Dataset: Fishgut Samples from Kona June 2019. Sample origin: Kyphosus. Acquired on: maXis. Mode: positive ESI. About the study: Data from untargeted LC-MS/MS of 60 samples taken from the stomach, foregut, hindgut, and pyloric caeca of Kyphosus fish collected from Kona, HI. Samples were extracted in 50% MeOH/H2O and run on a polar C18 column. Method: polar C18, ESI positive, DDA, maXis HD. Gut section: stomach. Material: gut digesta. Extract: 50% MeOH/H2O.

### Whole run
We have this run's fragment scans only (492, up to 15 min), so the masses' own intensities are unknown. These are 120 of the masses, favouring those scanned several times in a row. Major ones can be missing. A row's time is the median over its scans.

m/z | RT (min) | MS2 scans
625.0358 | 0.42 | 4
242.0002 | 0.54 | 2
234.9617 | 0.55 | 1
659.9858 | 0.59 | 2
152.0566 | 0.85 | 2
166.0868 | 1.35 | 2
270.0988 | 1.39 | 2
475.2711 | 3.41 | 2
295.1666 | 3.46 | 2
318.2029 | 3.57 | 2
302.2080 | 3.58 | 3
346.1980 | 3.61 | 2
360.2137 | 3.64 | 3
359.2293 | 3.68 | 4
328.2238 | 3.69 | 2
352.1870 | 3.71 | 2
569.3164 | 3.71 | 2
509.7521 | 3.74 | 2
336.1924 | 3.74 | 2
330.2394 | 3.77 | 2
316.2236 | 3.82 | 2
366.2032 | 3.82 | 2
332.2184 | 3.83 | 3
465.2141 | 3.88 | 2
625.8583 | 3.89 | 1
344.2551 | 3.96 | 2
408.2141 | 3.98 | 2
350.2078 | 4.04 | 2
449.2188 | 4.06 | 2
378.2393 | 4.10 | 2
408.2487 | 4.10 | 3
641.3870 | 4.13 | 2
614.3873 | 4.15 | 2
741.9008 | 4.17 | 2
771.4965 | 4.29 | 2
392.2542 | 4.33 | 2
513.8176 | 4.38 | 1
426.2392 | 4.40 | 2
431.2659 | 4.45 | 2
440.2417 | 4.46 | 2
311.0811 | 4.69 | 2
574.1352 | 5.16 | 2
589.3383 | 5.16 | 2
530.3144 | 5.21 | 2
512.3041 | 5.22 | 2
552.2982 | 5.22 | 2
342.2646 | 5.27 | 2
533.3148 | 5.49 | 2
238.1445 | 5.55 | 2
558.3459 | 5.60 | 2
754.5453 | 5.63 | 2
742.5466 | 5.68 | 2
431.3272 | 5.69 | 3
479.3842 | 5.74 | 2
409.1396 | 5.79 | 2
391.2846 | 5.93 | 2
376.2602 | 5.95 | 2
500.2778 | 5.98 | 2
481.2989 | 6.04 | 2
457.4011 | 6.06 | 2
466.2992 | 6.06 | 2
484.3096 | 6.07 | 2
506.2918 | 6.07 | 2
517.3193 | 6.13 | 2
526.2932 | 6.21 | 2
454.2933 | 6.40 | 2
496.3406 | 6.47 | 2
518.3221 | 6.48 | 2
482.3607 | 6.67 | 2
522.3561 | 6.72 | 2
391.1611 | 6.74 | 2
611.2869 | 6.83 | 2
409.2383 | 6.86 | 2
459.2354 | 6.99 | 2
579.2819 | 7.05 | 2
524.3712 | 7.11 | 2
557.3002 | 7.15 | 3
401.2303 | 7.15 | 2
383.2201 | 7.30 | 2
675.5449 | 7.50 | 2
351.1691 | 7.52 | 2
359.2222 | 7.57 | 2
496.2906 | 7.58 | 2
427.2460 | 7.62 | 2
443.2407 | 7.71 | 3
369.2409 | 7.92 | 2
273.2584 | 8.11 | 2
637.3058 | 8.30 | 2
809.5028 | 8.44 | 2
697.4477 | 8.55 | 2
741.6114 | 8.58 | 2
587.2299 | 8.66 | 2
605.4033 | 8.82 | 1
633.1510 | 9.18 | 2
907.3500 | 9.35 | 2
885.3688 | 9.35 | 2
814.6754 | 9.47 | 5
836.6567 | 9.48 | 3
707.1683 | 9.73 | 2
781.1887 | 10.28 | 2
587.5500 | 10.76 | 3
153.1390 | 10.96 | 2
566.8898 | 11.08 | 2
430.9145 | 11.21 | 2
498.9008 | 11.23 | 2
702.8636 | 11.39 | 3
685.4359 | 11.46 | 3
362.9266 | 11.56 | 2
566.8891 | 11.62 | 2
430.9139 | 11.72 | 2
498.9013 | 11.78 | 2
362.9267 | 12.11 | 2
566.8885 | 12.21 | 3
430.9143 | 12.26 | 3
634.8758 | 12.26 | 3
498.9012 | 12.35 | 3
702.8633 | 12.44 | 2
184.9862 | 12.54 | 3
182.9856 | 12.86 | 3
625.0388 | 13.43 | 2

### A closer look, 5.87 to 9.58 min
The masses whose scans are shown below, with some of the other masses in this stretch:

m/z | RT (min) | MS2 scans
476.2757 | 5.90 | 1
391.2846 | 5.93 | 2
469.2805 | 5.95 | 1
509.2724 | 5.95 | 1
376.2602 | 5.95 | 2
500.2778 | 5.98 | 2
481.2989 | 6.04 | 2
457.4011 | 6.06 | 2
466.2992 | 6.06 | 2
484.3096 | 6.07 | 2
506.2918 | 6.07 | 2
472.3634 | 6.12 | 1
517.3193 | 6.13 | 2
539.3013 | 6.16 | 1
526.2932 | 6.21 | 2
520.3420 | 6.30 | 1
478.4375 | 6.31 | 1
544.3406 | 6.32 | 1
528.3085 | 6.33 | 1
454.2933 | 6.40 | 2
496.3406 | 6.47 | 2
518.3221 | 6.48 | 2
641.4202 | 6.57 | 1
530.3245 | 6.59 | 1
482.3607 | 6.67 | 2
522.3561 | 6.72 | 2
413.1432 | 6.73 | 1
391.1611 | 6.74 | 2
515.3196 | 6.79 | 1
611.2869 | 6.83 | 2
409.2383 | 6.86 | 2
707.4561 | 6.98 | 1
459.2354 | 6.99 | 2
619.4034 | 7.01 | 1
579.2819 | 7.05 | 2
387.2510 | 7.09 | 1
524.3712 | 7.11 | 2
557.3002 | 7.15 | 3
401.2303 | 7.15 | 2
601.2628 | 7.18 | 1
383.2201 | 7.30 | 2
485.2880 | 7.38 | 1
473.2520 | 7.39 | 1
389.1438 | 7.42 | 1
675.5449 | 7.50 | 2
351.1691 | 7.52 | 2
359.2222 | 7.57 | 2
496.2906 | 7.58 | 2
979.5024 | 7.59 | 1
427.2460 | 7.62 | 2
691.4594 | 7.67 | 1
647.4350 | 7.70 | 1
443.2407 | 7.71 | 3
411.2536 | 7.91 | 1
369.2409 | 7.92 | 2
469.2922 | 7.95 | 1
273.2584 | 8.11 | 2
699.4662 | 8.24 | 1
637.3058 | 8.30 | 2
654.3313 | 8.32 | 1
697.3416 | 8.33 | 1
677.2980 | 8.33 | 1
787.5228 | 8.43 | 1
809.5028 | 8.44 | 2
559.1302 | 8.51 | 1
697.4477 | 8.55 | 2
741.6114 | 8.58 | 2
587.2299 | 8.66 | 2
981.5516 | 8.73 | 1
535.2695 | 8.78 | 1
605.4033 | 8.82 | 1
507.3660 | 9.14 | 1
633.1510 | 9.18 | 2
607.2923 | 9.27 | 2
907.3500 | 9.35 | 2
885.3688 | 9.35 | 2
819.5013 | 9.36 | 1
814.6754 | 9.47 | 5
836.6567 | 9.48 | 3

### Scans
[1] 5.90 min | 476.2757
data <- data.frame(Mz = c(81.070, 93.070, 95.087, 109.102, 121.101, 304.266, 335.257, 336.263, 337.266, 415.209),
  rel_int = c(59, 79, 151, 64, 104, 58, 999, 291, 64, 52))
[M+H]+ of LPE 18:3, C23H42NO7P (rule-based lipid annotation).
Annotated peaks:
335.257 = C21H35O3+
121.101 = C9H13+
109.102 = C8H13+
93.070 = C7H9+
81.070 = C6H9+

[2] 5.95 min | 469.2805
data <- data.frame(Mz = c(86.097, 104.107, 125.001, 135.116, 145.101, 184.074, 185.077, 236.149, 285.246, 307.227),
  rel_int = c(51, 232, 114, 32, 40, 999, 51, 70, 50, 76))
Fragments with one fitting formula: 104.107 C5H14NO+, 86.097 C5H12N+. Often a marker: 104.107 (choline); isomers are possible. No confident formula. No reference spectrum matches.

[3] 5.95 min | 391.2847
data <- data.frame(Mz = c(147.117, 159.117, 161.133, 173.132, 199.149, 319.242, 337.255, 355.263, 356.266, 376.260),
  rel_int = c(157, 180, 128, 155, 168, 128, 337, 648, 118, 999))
Ion formula C24H39O4+; adduct and structure open. Estimated probability 1.00. Likely class: Steroids and steroid derivatives.
Structure candidates, most likely first:
0.28 Apocholic acid, CC(CCC(=O)O)C1CCC2=C3CCC4CC(O)CCC4(C)C3CC(O)C21C as [M+H]+
0.04 Muricholic acid, CC(CCC(=O)O)C1CCC2C3C(O)C(O)C4CC(O)CCC4(C)C3CCC12C as [M+H-H2O]+
0.03 CC(CCC(=O)O)C1CCC2C3CC(=O)C4CC(O)CCC4(C)C3CCC12C as [M+H]+
0.65 not listed
Annotated peaks:
355.263 = C24H35O2+ (loss of 2 H2O)
337.255 = C24H33O+ (loss of 3 H2O)
319.242 = C24H31+
199.149 = C15H19+
173.132 = C13H17+
161.133 = C12H17+
159.117 = C12H15+
147.117 = C11H15+

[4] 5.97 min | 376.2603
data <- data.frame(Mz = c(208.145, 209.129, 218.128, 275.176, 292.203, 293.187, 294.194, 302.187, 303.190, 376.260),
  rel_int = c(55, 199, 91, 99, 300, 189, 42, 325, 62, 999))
Tentatively CC(C)(C)C(=O)Nc1cc(NC(=O)C(C)(C)C)cc(NC(=O)C(C)(C)C)c1 (C21H33N3O3, [M+H]+). Estimated probability 0.70. Likely class: Benzene and substituted derivatives.
Structure candidates for C21H33N3O3 [M+H]+, most likely first:
0.70 CC(C)(C)C(=O)Nc1cc(NC(=O)C(C)(C)C)cc(NC(=O)C(C)(C)C)c1
0.30 not listed
Annotated peaks:
376.260 = C21H34N3O3+ precursor
302.187 = C17H24N3O2+ (loss of C4H10O)
294.194 = C16H26N2O3+•
293.187 = C16H25N2O3+ (loss of C5H9N)
292.203 = C16H26N3O2+ (loss of C5H8O)
275.176 = C16H23N2O2+
209.129 = C11H17N2O2+
208.145 = C11H18N3O+

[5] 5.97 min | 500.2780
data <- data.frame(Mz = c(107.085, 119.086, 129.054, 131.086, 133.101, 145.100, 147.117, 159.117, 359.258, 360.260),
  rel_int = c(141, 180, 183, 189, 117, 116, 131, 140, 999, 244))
[M+H]+ of LPE 20:5, C25H42NO7P (rule-based lipid annotation). The chain is known only by its carbons and double bonds.
Annotated peaks:
359.258 = C23H35O3+
159.117 = C12H15+
147.117 = C11H15+
145.100 = C11H13+
133.101 = C10H13+
131.086 = C10H11+
129.054 = C6H9O3+
119.086 = C9H11+
107.085 = C8H11+

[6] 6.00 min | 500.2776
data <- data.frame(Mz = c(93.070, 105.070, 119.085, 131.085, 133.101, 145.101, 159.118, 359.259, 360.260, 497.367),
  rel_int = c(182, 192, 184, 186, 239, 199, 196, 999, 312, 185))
LPE 20:5, C25H42NO7P, [M+H]+; lysophosphatidylethanolamine by its class-specific fragments.
Annotated peaks:
359.259 = C23H35O3+
159.118 = C12H15+
145.101 = C11H13+
133.101 = C10H13+
131.085 = C10H11+
105.070 = C8H9+
93.070 = C7H9+

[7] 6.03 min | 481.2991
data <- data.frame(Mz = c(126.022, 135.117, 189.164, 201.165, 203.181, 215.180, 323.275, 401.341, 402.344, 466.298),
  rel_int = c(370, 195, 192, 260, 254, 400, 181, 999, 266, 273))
Likely formula C27H48O7S ([M+H-2H2O]+, ion C27H45O5S+). Estimated probability 0.80. Likely class: Steroids and steroid derivatives.
Annotated peaks:
401.341 = C27H45O2+ (loss of SO3)
215.180 = C16H23+
203.181 = C15H23+
201.165 = C15H21+
189.164 = C14H21+
135.117 = C10H15+

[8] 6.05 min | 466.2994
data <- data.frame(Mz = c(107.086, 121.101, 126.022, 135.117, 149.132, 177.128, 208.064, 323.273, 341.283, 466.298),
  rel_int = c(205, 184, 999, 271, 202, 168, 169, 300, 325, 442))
Ion formula C26H44NO4S+; adduct and structure open. Estimated probability 1.00. Likely class: Steroids and steroid derivatives.
Annotated peaks:
466.298 = C26H44NO4S+ precursor
341.283 = C24H37O+
323.273 = C24H35+
208.064 = C7H14NO4S+
177.128 = C12H17O+
135.117 = C10H15+
126.022 = C2H8NO3S+
121.101 = C9H13+
107.086 = C8H11+

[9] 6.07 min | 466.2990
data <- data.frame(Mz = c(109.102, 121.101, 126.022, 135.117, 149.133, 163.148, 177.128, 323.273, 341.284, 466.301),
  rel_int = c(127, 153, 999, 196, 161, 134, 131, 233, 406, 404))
Ion formula C26H44NO4S+; adduct and structure open. Estimated probability 1.00. Likely class: Steroids and steroid derivatives.
Annotated peaks:
466.301 = C26H44NO4S+ precursor
341.284 = C24H37O+
323.273 = C24H35+
177.128 = C12H17O+
163.148 = C12H19+
149.133 = C11H17+
135.117 = C10H15+
126.022 = C2H8NO3S+
121.101 = C9H13+
109.102 = C8H13+

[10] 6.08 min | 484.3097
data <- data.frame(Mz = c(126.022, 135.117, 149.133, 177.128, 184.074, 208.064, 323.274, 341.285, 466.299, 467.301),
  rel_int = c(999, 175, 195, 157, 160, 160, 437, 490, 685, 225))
Neutral formula C26H45NO5S ([M+H]+); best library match Taurolithocholic acid, SMILES CC(CCC(=O)NCCS(=O)(=O)O)C1CCC2C3CCC4CC(O)CCC4(C)C3CCC12C.
Annotated peaks:
466.299 = C26H44NO4S+ (loss of H2O)
341.285 = C24H37O+
323.274 = C24H35+
208.064 = C7H14NO4S+
177.128 = C12H17O+
149.133 = C11H17+
135.117 = C10H15+
126.022 = C2H8NO3S+

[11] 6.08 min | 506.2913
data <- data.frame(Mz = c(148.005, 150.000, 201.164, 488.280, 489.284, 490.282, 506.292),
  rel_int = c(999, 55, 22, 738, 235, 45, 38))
Elutes with scan 10, and the two masses fit one molecule, C26H45NO5S, as [M+H]+ there and [M+Na]+ here. So this ion is probably C26H45NNaO5S+.
Structure candidates for C26H45NO5S [M+Na]+, most likely first:
0.08 CC(CCC(=O)NCCS(=O)(=O)O)C1CCC2C3C(O)CC4CCCCC4(C)C3CCC12C
0.04 CC(CCC(=O)NCCS(=O)(=O)O)C1CCC2C3CCC4CC(O)CCC4(C)C3CC(C)C12
0.88 not listed
Annotated peaks:
506.292 = C26H45NNaO5S+ precursor
488.280 = C26H43NNaO4S+ (loss of H2O)
150.000 = C5H5NNaOS+
148.005 = C2H7NNaO3S+

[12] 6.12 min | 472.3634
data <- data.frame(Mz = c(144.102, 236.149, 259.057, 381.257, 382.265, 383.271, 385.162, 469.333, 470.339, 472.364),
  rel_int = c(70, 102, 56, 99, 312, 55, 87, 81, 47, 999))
LDGTS 16:1, C26H49NO6, [M+H]+; lyso-DGTS or lyso-DGTA betaine lipid by its class-specific fragments. The chain is known only by its carbons and double bonds.
Annotated peaks:
472.364 = C26H50NO6+ precursor
236.149 = C10H22NO5+
144.102 = C7H14NO2+

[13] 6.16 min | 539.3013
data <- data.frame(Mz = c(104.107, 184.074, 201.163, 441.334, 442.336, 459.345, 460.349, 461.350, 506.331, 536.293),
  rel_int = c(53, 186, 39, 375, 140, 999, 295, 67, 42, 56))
Likely formula C27H48O7S ([M+Na]+, ion C27H48NaO7S+). Estimated probability 0.96. Likely class: Steroids and steroid derivatives.
Annotated peaks:
459.345 = C27H48NaO4+ (loss of SO3)
441.334 = C27H46NaO3+ (loss of H2O4S)

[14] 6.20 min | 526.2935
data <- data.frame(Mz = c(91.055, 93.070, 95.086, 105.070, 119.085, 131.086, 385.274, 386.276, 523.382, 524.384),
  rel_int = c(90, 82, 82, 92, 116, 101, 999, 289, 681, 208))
Level 3: LPE 22:6 | C27H44NO7P | [M+H]+.
Annotated peaks:
385.274 = C25H37O3+
131.086 = C10H11+
119.085 = C9H11+
105.070 = C8H9+
95.086 = C7H11+
93.070 = C7H9+
91.055 = C7H7+

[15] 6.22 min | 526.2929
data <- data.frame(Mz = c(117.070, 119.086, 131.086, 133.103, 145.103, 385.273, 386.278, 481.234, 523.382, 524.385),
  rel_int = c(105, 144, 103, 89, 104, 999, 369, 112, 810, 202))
Lipid: LPE 22:6 (C27H44NO7P, [M+H]+). The chain is known only by its carbons and double bonds.
Annotated peaks:
481.234 = C25H38O7P+ (loss of C2H7N)
131.086 = C10H11+
119.086 = C9H11+
117.070 = C9H9+

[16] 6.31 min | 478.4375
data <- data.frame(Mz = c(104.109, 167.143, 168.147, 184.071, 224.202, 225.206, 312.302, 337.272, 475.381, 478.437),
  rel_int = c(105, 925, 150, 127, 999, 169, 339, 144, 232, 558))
Fragments with one fitting formula: 167.143 C11H19O+. Ranked ion formulas (unconfirmed): C29H56N3O2+, score 0.45. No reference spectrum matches.

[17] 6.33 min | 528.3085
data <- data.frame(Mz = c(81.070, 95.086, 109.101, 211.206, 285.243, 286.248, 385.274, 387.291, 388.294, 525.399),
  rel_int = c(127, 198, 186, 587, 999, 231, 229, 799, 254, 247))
LPE 22:5, C27H46NO7P, [M+H]+; lysophosphatidylethanolamine by its class-specific fragments.
Annotated peaks:
387.291 = C25H39O3+
285.243 = C17H33O3+
211.206 = C14H27O+
109.101 = C8H13+
95.086 = C7H11+
81.070 = C6H9+

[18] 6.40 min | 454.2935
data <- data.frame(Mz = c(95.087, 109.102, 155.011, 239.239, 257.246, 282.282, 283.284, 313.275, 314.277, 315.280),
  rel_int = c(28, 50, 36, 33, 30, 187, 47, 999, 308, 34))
LPE 16:0, C21H44NO7P, [M+H]+; lysophosphatidylethanolamine by its class-specific fragments. Branching and the place of the chain on the backbone are not determined.
Annotated peaks:
313.275 = C19H37O3+
109.102 = C8H13+

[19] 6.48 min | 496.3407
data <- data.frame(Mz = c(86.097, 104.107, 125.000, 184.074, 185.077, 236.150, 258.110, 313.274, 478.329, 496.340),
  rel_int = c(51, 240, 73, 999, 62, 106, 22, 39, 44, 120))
Lipid: LPC 16:0 (C24H50NO7P, [M+H]+).
Annotated peaks:
496.340 = C24H51NO7P+ precursor
478.329 = C24H49NO6P+ (loss of H2O)
184.074 = C5H15NO4P+
125.000 = C2H6O4P+
104.107 = C5H14NO+
86.097 = C5H12N+

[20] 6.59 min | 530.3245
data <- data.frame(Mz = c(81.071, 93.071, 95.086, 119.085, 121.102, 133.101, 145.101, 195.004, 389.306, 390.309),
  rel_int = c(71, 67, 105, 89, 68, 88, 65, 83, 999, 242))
Level 3: LPE 22:4 | C27H48NO7P | [M+H]+. The chain is known only by its carbons and double bonds.
Annotated peaks:
389.306 = C25H41O3+
145.101 = C11H13+
133.101 = C10H13+
121.102 = C9H13+
119.085 = C9H11+
95.086 = C7H11+
93.071 = C7H9+
81.071 = C6H9+

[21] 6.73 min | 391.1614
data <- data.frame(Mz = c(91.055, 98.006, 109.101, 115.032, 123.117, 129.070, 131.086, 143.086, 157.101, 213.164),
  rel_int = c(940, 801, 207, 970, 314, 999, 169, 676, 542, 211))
Likely formula C21H27ClN2OS ([M+H]+, ion C21H28ClN2OS+). Estimated probability 0.72.
Annotated peaks:
213.164 = C16H21+
157.101 = C12H13+
143.086 = C11H11+
131.086 = C10H11+
129.070 = C10H9+
123.117 = C9H15+
115.032 = C4H7N2S+
109.101 = C8H13+
98.006 = C4H4NS+
91.055 = C7H7+

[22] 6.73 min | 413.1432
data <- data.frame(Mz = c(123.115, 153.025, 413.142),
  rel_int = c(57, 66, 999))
Comes out with scan 21, and the two masses fit one molecule, C21H27ClN2OS, as [M+H]+ there and [M+Na]+ here. So this ion is probably C21H27ClN2NaOS+.
Annotated peaks:
413.142 = C21H27ClN2NaOS+ precursor
153.025 = C4H10ClN2S+

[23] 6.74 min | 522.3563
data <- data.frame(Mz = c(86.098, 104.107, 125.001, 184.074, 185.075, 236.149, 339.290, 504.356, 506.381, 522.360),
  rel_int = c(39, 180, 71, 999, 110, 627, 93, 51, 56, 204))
LPC 18:1, C26H52NO7P, [M+H]+; lysophosphatidylcholine by its class-specific fragments. Double-bond position and branching are not determined.
Annotated peaks:
522.360 = C26H53NO7P+ precursor
339.290 = C21H39O3+
184.074 = C5H15NO4P+
125.001 = C2H6O4P+
104.107 = C5H14NO+

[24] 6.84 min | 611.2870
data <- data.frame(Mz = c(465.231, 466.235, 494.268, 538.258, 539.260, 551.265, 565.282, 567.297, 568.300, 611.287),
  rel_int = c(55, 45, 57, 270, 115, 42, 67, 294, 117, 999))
Likely formula C35H38N4O6 ([M+H]+, ion C35H39N4O6+). Estimated probability 0.96. Likely class: Tetrapyrroles and derivatives.
Annotated peaks:
611.287 = C35H39N4O6+ precursor
567.297 = C34H39N4O4+ (loss of CO2)
565.282 = C34H37N4O4+ (loss of CH2O2)
551.265 = C33H35N4O4+ (loss of C2H4O2)
466.235 = C26H32N3O5+

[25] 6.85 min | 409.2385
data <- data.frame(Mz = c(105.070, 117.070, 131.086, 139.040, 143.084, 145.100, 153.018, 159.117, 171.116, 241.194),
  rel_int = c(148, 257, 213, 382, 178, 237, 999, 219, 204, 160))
Ion formula probably C26H33O4+. Estimated probability 0.65.
Annotated peaks:
171.116 = C13H15+
159.117 = C12H15+
153.018 = C7H5O4+
139.040 = C7H7O3+
131.086 = C10H11+
117.070 = C9H9+
105.070 = C8H9+

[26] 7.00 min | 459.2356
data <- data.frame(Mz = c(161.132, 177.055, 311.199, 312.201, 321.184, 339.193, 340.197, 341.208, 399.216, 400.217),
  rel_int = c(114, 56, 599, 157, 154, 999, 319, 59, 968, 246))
Likely formula C24H36O7 ([M+Na]+, ion C24H36NaO7+). Estimated probability 0.95. Likely class: Prenol lipids.
Annotated peaks:
399.216 = C22H32NaO5+ (loss of C2H4O2)
339.193 = C20H28NaO3+
321.184 = C20H26NaO2+
311.199 = C19H28NaO2+
177.055 = C10H9O3+
161.132 = C12H17+

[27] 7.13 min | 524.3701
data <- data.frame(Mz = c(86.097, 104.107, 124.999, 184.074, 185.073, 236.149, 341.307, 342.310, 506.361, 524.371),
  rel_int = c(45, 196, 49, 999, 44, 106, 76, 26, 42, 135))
Level 3: LPC 18:0 | C26H54NO7P | [M+H]+. Branching and the place of the chain on the backbone are not determined.
Annotated peaks:
524.371 = C26H55NO7P+ precursor
506.361 = C26H53NO6P+ (loss of H2O)
341.307 = C21H41O3+
184.074 = C5H15NO4P+
104.107 = C5H14NO+
86.097 = C5H12N+

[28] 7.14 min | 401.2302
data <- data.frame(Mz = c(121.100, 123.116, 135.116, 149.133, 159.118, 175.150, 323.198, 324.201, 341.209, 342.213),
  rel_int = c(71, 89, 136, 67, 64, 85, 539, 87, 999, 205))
Ion formula C22H34NaO5+; adduct and structure open. Another ion of the same compound would help confirm this. Estimated probability 0.93.
Annotated peaks:
341.209 = C20H30NaO3+ (loss of C2H4O2)
323.198 = C20H28NaO2+ (loss of C2H6O3)
159.118 = C12H15+
149.133 = C11H17+
135.116 = C10H15+
123.116 = C9H15+

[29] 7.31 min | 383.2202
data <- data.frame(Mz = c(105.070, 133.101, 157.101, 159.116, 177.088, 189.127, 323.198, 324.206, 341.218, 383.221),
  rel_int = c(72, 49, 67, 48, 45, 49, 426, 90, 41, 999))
Likely formula C22H32O4 ([M+Na]+, ion C22H32NaO4+). Estimated probability 0.91. Likely class: Prenol lipids.
Annotated peaks:
383.221 = C22H32NaO4+ precursor
324.206 = C20H29NaO2+•
323.198 = C20H28NaO2+ (loss of C2H4O2)
189.127 = C13H17O+
159.116 = C12H15+
157.101 = C12H13+
133.101 = C10H13+
105.070 = C8H9+

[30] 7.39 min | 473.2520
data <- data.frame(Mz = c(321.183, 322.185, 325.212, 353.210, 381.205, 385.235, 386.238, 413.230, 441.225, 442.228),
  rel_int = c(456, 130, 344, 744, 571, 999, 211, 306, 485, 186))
Ion formula probably C25H38NaO7+. Estimated probability 0.81.
Annotated peaks:
441.225 = C24H34NaO6+ (loss of CH4O)
413.230 = C23H34NaO5+ (loss of C2H4O2)
385.235 = C22H34NaO4+ (loss of C3H4O3)
353.210 = C21H30NaO3+
321.183 = C20H26NaO2+

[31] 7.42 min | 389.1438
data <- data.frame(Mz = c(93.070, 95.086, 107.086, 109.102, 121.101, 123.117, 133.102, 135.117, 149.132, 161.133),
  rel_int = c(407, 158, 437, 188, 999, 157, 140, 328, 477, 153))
Fragments with one fitting formula: 161.133 C12H17+, 149.132 C11H17+, 135.117 C10H15+, 133.102 C10H13+, 123.117 C9H15+, 121.101 C9H13+, 109.102 C8H13+, 95.086 C7H11+, 93.070 C7H9+. No confident formula. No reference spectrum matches.

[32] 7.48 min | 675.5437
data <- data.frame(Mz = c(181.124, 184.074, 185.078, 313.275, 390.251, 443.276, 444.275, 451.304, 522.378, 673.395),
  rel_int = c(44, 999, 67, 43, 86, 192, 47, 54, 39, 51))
Level 3: SM 32:1;O2 | C37H75N2O6P | [M+H]+. Sum composition; the individual chains are not resolved.
Annotated peaks:
313.275 = C19H37O3+
184.074 = C5H15NO4P+

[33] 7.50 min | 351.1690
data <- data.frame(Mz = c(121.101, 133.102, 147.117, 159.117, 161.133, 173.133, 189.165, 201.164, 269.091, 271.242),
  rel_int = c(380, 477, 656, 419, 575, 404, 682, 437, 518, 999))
Fragments with one fitting formula: 173.133 C13H17+, 161.133 C12H17+, 159.117 C12H15+, 147.117 C11H15+, 133.102 C10H13+. No confident formula. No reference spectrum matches.

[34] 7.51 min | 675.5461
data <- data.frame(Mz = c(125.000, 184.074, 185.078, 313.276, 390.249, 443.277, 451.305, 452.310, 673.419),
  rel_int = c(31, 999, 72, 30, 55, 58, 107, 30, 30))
sphingomyelin; SM 32:1;O2; C37H75N2O6P; [M+H]+. Sum composition; the individual chains are not resolved.
Annotated peaks:
184.074 = C5H15NO4P+

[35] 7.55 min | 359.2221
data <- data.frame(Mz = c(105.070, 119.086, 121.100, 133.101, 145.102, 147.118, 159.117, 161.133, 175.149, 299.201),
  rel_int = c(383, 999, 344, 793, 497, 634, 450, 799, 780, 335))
Ion formula C22H31O4+; adduct and structure open. Estimated probability 1.00.
Annotated peaks:
299.201 = C20H27O2+ (loss of C2H4O2)
175.149 = C13H19+
161.133 = C12H17+
159.117 = C12H15+
147.118 = C11H15+
145.102 = C11H13+
133.101 = C10H13+
119.086 = C9H11+
105.070 = C8H9+

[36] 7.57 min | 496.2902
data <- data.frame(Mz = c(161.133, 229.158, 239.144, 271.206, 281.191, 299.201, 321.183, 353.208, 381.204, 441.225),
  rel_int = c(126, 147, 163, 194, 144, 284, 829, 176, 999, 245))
Likely formula C26H38O8 ([M+NH4]+, ion C26H42NO8+).

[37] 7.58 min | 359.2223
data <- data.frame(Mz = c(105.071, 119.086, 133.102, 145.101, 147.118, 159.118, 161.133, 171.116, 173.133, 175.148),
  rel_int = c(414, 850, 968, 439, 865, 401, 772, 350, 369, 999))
Ion formula C22H31O4+; adduct and structure open. Estimated probability 1.00.
Annotated peaks:
175.148 = C13H19+
173.133 = C13H17+
161.133 = C12H17+
159.118 = C12H15+
147.118 = C11H15+
145.101 = C11H13+
133.102 = C10H13+
119.086 = C9H11+
105.071 = C8H9+

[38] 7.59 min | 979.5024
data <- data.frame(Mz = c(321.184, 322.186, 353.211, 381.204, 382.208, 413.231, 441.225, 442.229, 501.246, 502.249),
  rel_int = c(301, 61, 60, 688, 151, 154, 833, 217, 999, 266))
Comes out with scan 36, and together they fit one molecule, C26H38O8, as [M+NH4]+ there and [2M+Na]+ here. The ion is then C52H76NaO16+.
Annotated peaks:
501.246 = C26H38NaO8+
441.225 = C24H34NaO6+
413.231 = C23H34NaO5+
381.204 = C22H30NaO4+
353.211 = C23H29O3+
321.184 = C20H26NaO2+

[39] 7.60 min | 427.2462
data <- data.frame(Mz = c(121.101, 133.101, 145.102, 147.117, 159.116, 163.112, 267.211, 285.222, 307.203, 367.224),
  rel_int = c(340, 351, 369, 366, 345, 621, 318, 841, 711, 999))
Likely formula C24H36O5 ([M+Na]+, ion C24H36NaO5+). Estimated probability 0.97.
Annotated peaks:
367.224 = C22H32NaO3+ (loss of C2H4O2)
307.203 = C20H28NaO+
285.222 = C20H29O+
267.211 = C20H27+
163.112 = C11H15O+
159.116 = C12H15+
147.117 = C11H15+
145.102 = C11H13+
133.101 = C10H13+
121.101 = C9H13+

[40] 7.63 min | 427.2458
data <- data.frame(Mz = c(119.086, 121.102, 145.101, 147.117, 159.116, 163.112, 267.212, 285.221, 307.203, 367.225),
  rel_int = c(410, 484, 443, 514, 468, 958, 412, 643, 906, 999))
Likely formula C24H36O5 ([M+Na]+, ion C24H36NaO5+). Estimated probability 0.97.
Annotated peaks:
367.225 = C22H32NaO3+ (loss of C2H4O2)
307.203 = C20H28NaO+
285.221 = C20H29O+
267.212 = C20H27+
163.112 = C11H15O+
159.116 = C12H15+
147.117 = C11H15+
145.101 = C11H13+
121.102 = C9H13+
119.086 = C9H11+

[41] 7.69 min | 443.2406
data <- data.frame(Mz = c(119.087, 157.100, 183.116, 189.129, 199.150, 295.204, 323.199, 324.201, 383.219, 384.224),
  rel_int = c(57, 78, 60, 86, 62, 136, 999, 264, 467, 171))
Likely formula C24H36O6 ([M+Na]+, ion C24H36NaO6+). Estimated probability 0.92.
Annotated peaks:
383.219 = C22H32NaO4+ (loss of C2H4O2)
323.199 = C20H28NaO2+
295.204 = C19H28NaO+
183.116 = C14H15+

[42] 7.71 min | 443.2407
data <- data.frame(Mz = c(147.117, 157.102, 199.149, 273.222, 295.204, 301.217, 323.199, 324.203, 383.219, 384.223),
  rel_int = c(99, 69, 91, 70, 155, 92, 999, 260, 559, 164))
Likely formula C24H36O6 ([M+Na]+, ion C24H36NaO6+). Estimated probability 0.93.
Annotated peaks:
383.219 = C22H32NaO4+ (loss of C2H4O2)
323.199 = C20H28NaO2+
301.217 = C20H29O2+
295.204 = C19H28NaO+
273.222 = C19H29O+
199.149 = C15H19+
157.102 = C12H13+
147.117 = C11H15+

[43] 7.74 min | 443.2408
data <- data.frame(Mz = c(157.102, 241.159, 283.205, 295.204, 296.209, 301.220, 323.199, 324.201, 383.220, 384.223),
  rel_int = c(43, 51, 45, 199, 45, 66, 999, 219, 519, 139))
Likely formula C24H36O6 ([M+Na]+, ion C24H36NaO6+). Estimated probability 0.94.
Annotated peaks:
383.220 = C22H32NaO4+ (loss of C2H4O2)
323.199 = C20H28NaO2+
295.204 = C19H28NaO+
283.205 = C20H27O+
241.159 = C17H21O+
157.102 = C12H13+

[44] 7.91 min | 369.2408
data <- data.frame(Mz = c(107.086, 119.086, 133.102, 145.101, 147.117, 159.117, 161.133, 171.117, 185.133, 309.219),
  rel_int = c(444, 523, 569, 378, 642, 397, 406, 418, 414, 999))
Likely formula C22H34O3 ([M+Na]+, ion C22H34NaO3+). Estimated probability 0.98.
Annotated peaks:
309.219 = C20H30NaO+ (loss of C2H4O2)
185.133 = C14H17+
171.117 = C13H15+
161.133 = C12H17+
159.117 = C12H15+
147.117 = C11H15+
145.101 = C11H13+
133.102 = C10H13+
119.086 = C9H11+
107.086 = C8H11+

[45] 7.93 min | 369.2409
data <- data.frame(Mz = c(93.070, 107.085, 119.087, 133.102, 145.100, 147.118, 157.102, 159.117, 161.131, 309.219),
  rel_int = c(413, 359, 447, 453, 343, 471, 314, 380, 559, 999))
Likely formula C22H34O3 ([M+Na]+, ion C22H34NaO3+). Estimated probability 0.98.
Annotated peaks:
309.219 = C20H30NaO+ (loss of C2H4O2)
159.117 = C12H15+
157.102 = C12H13+
147.118 = C11H15+
133.102 = C10H13+
119.087 = C9H11+
107.085 = C8H11+
93.070 = C7H9+

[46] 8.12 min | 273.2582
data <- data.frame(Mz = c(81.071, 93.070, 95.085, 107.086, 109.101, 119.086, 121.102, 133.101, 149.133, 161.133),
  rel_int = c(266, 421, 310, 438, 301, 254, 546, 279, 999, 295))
Ion formula C20H33+; adduct and structure open. Estimated probability 1.00.
Annotated peaks:
161.133 = C12H17+
149.133 = C11H17+
133.101 = C10H13+
121.102 = C9H13+
119.086 = C9H11+
109.101 = C8H13+
107.086 = C8H11+
95.085 = C7H11+
93.070 = C7H9+
81.071 = C6H9+

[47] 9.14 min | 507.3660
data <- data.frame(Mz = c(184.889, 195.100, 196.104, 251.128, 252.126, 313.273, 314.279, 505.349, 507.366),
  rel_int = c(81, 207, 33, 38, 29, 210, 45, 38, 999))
Ion formula probably C28H52NaO6+.
Annotated peaks:
507.366 = C28H52NaO6+ precursor
313.273 = C19H37O3+
251.128 = C14H19O4+
195.100 = C9H16NaO3+

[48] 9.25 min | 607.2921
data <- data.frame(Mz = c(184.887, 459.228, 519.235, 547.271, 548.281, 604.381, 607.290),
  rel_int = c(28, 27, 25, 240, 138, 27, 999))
Ion formula probably C36H39N4O5+. Estimated probability 0.64.
Structure candidates for C36H38N4O5 [M+H]+, most likely first:
0.16 C=Cc1c(C)c2cc3nc(c4c5[nH]c(cc6nc(cc1[nH]2)C(C)=C6CC)c(C)c5=C(O)C4C(=O)OC)C(CCC(=O)OC)C=3C
0.08 C=CC1=C(C)c2cc3[nH]c(cc4c(CCC(=O)O)c(C)c(cc5nc(cc1n2)C(C)=C5C=C)n4CCO)c(CCC(=O)O)c3C
0.07 C=CC1=C(C)c2cc3nc(c4c5[nH]c(cc6[nH]c(cc1n2)c(C)c6CC)c(C)c5C(=O)OC(=O)C4)C(CCCOC(C)=O)C3C
0.69 not listed
Annotated peaks:
607.290 = C36H39N4O5+ precursor
547.271 = C34H35N4O3+ (loss of C2H4O2)
459.228 = C28H31N2O4+

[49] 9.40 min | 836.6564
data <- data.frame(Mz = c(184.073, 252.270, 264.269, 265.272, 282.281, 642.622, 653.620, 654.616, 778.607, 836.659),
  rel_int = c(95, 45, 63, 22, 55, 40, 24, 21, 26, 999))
Formula only (level 4): ion C49H91NO7P+; adduct uncertain.
Annotated peaks:
836.659 = C49H91NO7P+ precursor
642.622 = C43H80NO2+
282.281 = C18H36NO+
264.269 = C18H34N+
252.270 = C17H34N+
184.073 = C5H15NO4P+

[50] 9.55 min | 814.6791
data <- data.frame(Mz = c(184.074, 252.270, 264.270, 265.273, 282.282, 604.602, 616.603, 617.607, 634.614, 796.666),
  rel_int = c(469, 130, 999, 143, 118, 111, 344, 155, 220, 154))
C47H91NO9, [M+H]+: HexCer 41:1;O3 or an isomer (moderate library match).
Annotated peaks:
634.614 = C41H80NO3+
604.602 = C40H78NO2+
264.270 = C18H34N+

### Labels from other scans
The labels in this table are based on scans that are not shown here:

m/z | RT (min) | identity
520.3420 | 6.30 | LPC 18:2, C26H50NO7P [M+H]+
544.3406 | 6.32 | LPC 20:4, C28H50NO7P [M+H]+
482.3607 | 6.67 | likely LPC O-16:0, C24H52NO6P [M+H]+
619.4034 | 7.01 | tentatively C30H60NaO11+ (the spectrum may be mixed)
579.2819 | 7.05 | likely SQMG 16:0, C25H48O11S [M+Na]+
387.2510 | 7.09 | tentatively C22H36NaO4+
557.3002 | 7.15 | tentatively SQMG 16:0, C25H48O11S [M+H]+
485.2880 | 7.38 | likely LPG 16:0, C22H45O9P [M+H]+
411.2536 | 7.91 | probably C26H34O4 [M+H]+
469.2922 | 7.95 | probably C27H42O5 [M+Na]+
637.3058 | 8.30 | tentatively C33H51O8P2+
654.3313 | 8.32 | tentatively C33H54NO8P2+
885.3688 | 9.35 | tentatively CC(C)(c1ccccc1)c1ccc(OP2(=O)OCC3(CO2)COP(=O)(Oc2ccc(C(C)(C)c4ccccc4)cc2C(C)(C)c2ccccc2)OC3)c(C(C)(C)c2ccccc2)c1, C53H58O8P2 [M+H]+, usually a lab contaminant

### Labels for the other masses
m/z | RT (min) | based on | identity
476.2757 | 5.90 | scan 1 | LPE 18:3, C23H42NO7P [M+H]+
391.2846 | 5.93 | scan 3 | C24H39O4+
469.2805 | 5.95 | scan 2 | unassigned
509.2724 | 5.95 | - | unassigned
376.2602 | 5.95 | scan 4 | tentatively CC(C)(C)C(=O)Nc1cc(NC(=O)C(C)(C)C)cc(NC(=O)C(C)(C)C)c1, C21H33N3O3 [M+H]+, usually a lab contaminant
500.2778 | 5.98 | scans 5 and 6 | LPE 20:5, C25H42NO7P [M+H]+
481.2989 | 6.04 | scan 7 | probably C27H48O7S [M+H-2H2O]+
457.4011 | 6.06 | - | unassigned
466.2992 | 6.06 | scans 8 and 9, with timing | probably [M+H-H2O]+ of the molecule that gives 484.3096 (putatively Taurolithocholic acid)
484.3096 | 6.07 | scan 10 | putatively Taurolithocholic acid, C26H45NO5S [M+H]+
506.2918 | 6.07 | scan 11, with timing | probably [M+Na]+ of the molecule that gives 484.3096 (putatively Taurolithocholic acid)
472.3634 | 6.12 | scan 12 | LDGTS 16:1, C26H49NO6 [M+H]+
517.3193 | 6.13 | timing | probably [M+H]+ of the molecule that gives 539.3013 (C27H48O7S)
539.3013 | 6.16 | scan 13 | probably C27H48O7S [M+Na]+
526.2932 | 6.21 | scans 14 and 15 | LPE 22:6, C27H44NO7P [M+H]+
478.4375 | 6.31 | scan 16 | unassigned
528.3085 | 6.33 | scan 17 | LPE 22:5, C27H46NO7P [M+H]+
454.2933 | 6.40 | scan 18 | LPE 16:0, C21H44NO7P [M+H]+
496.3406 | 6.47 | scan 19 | LPC 16:0, C24H50NO7P [M+H]+
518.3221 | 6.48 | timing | probably [M+Na]+ of the molecule that gives 496.3406 (LPC 16:0)
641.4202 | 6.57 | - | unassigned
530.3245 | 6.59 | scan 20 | LPE 22:4, C27H48NO7P [M+H]+
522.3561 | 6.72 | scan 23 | LPC 18:1, C26H52NO7P [M+H]+
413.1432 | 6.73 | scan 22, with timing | probably [M+Na]+ of the molecule that gives 391.1611 (C21H27ClN2OS)
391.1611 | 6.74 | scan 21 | probably C21H27ClN2OS [M+H]+
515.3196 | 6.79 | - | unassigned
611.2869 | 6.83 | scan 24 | probably C35H38N4O6 [M+H]+
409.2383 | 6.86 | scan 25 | tentatively C26H33O4+
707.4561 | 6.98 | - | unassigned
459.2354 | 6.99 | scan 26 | probably C24H36O7 [M+Na]+
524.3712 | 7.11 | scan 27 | LPC 18:0, C26H54NO7P [M+H]+
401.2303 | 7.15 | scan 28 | probably C22H34NaO5+
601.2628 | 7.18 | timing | probably [M+2Na-H]+ of the molecule that gives 557.3002 (tentatively SQMG 16:0)
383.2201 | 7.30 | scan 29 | probably C22H32O4 [M+Na]+
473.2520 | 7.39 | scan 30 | tentatively C25H38NaO7+
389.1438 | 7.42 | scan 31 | unassigned
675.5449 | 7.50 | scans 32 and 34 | SM 32:1;O2, C37H75N2O6P [M+H]+
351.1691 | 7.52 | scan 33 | unassigned
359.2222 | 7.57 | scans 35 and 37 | C22H31O4+
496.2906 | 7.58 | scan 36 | probably C26H38O8 [M+NH4]+
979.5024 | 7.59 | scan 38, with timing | probably [2M+Na]+ of the molecule that gives 496.2906 (C26H38O8)
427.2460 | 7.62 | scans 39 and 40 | probably C24H36O5 [M+Na]+
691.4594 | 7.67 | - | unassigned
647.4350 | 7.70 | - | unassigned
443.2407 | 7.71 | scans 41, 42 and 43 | probably C24H36O6 [M+Na]+
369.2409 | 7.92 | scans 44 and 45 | probably C22H34O3 [M+Na]+
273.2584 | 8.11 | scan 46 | C20H33+
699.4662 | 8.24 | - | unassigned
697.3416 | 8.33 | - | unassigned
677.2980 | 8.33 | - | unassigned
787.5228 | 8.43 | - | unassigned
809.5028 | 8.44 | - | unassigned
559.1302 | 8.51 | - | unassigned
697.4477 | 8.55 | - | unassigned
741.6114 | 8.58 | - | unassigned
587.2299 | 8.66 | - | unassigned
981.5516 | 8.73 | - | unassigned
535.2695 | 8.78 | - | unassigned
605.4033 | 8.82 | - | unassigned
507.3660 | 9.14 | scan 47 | tentatively C28H52NaO6+
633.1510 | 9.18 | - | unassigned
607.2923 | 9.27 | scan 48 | tentatively C36H39N4O5+
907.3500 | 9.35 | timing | probably [M+Na]+ of the molecule that gives 885.3688 (C53H58O8P2), usually a lab contaminant
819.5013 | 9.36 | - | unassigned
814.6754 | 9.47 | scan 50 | tentatively HexCer 41:1;O3 or an isomer, C47H91NO9 [M+H]+
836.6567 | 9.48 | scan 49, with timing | C49H91NO7P+, though it may just be [M+Na]+ of the molecule that gives 814.6754 (tentatively HexCer 41:1;O3 or an isomer)

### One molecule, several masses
- At 6.07 min, 3 masses probably come from one molecule, putatively Taurolithocholic acid (C26H45NO5S): 484.3096 [M+H]+, 506.2918 [M+Na]+ and 466.2992 [M+H-H2O]+.
- At 6.16 min, 2 masses probably come from one molecule, C27H48O7S: 539.3013 [M+Na]+ and 517.3193 [M+H]+.
- At 6.47 min, 2 masses probably come from one molecule, LPC 16:0 (C24H50NO7P): 496.3406 [M+H]+ and 518.3221 [M+Na]+.
- At 6.74 min, 2 masses probably come from one molecule, C21H27ClN2OS: 391.1611 [M+H]+ and 413.1432 [M+Na]+.
- At 7.15 min, 2 masses probably come from one molecule, tentatively SQMG 16:0 (C25H48O11S): 557.3002 [M+H]+ and 601.2628 [M+2Na-H]+.
- At 7.58 min, 2 masses probably come from one molecule, C26H38O8: 496.2906 [M+NH4]+ and 979.5024 [2M+Na]+.
- At 9.35 min, 2 masses probably come from one molecule, tentatively CC(C)(c1ccccc1)c1ccc(OP2(=O)OCC3(CO2)COP(=O)(Oc2ccc(C(C)(C)c4ccccc4)cc2C(C)(C)c2ccccc2)OC3)c(C(C)(C)c2ccccc2)c1 (C53H58O8P2), usually a lab contaminant: 885.3688 [M+H]+ and 907.3500 [M+Na]+.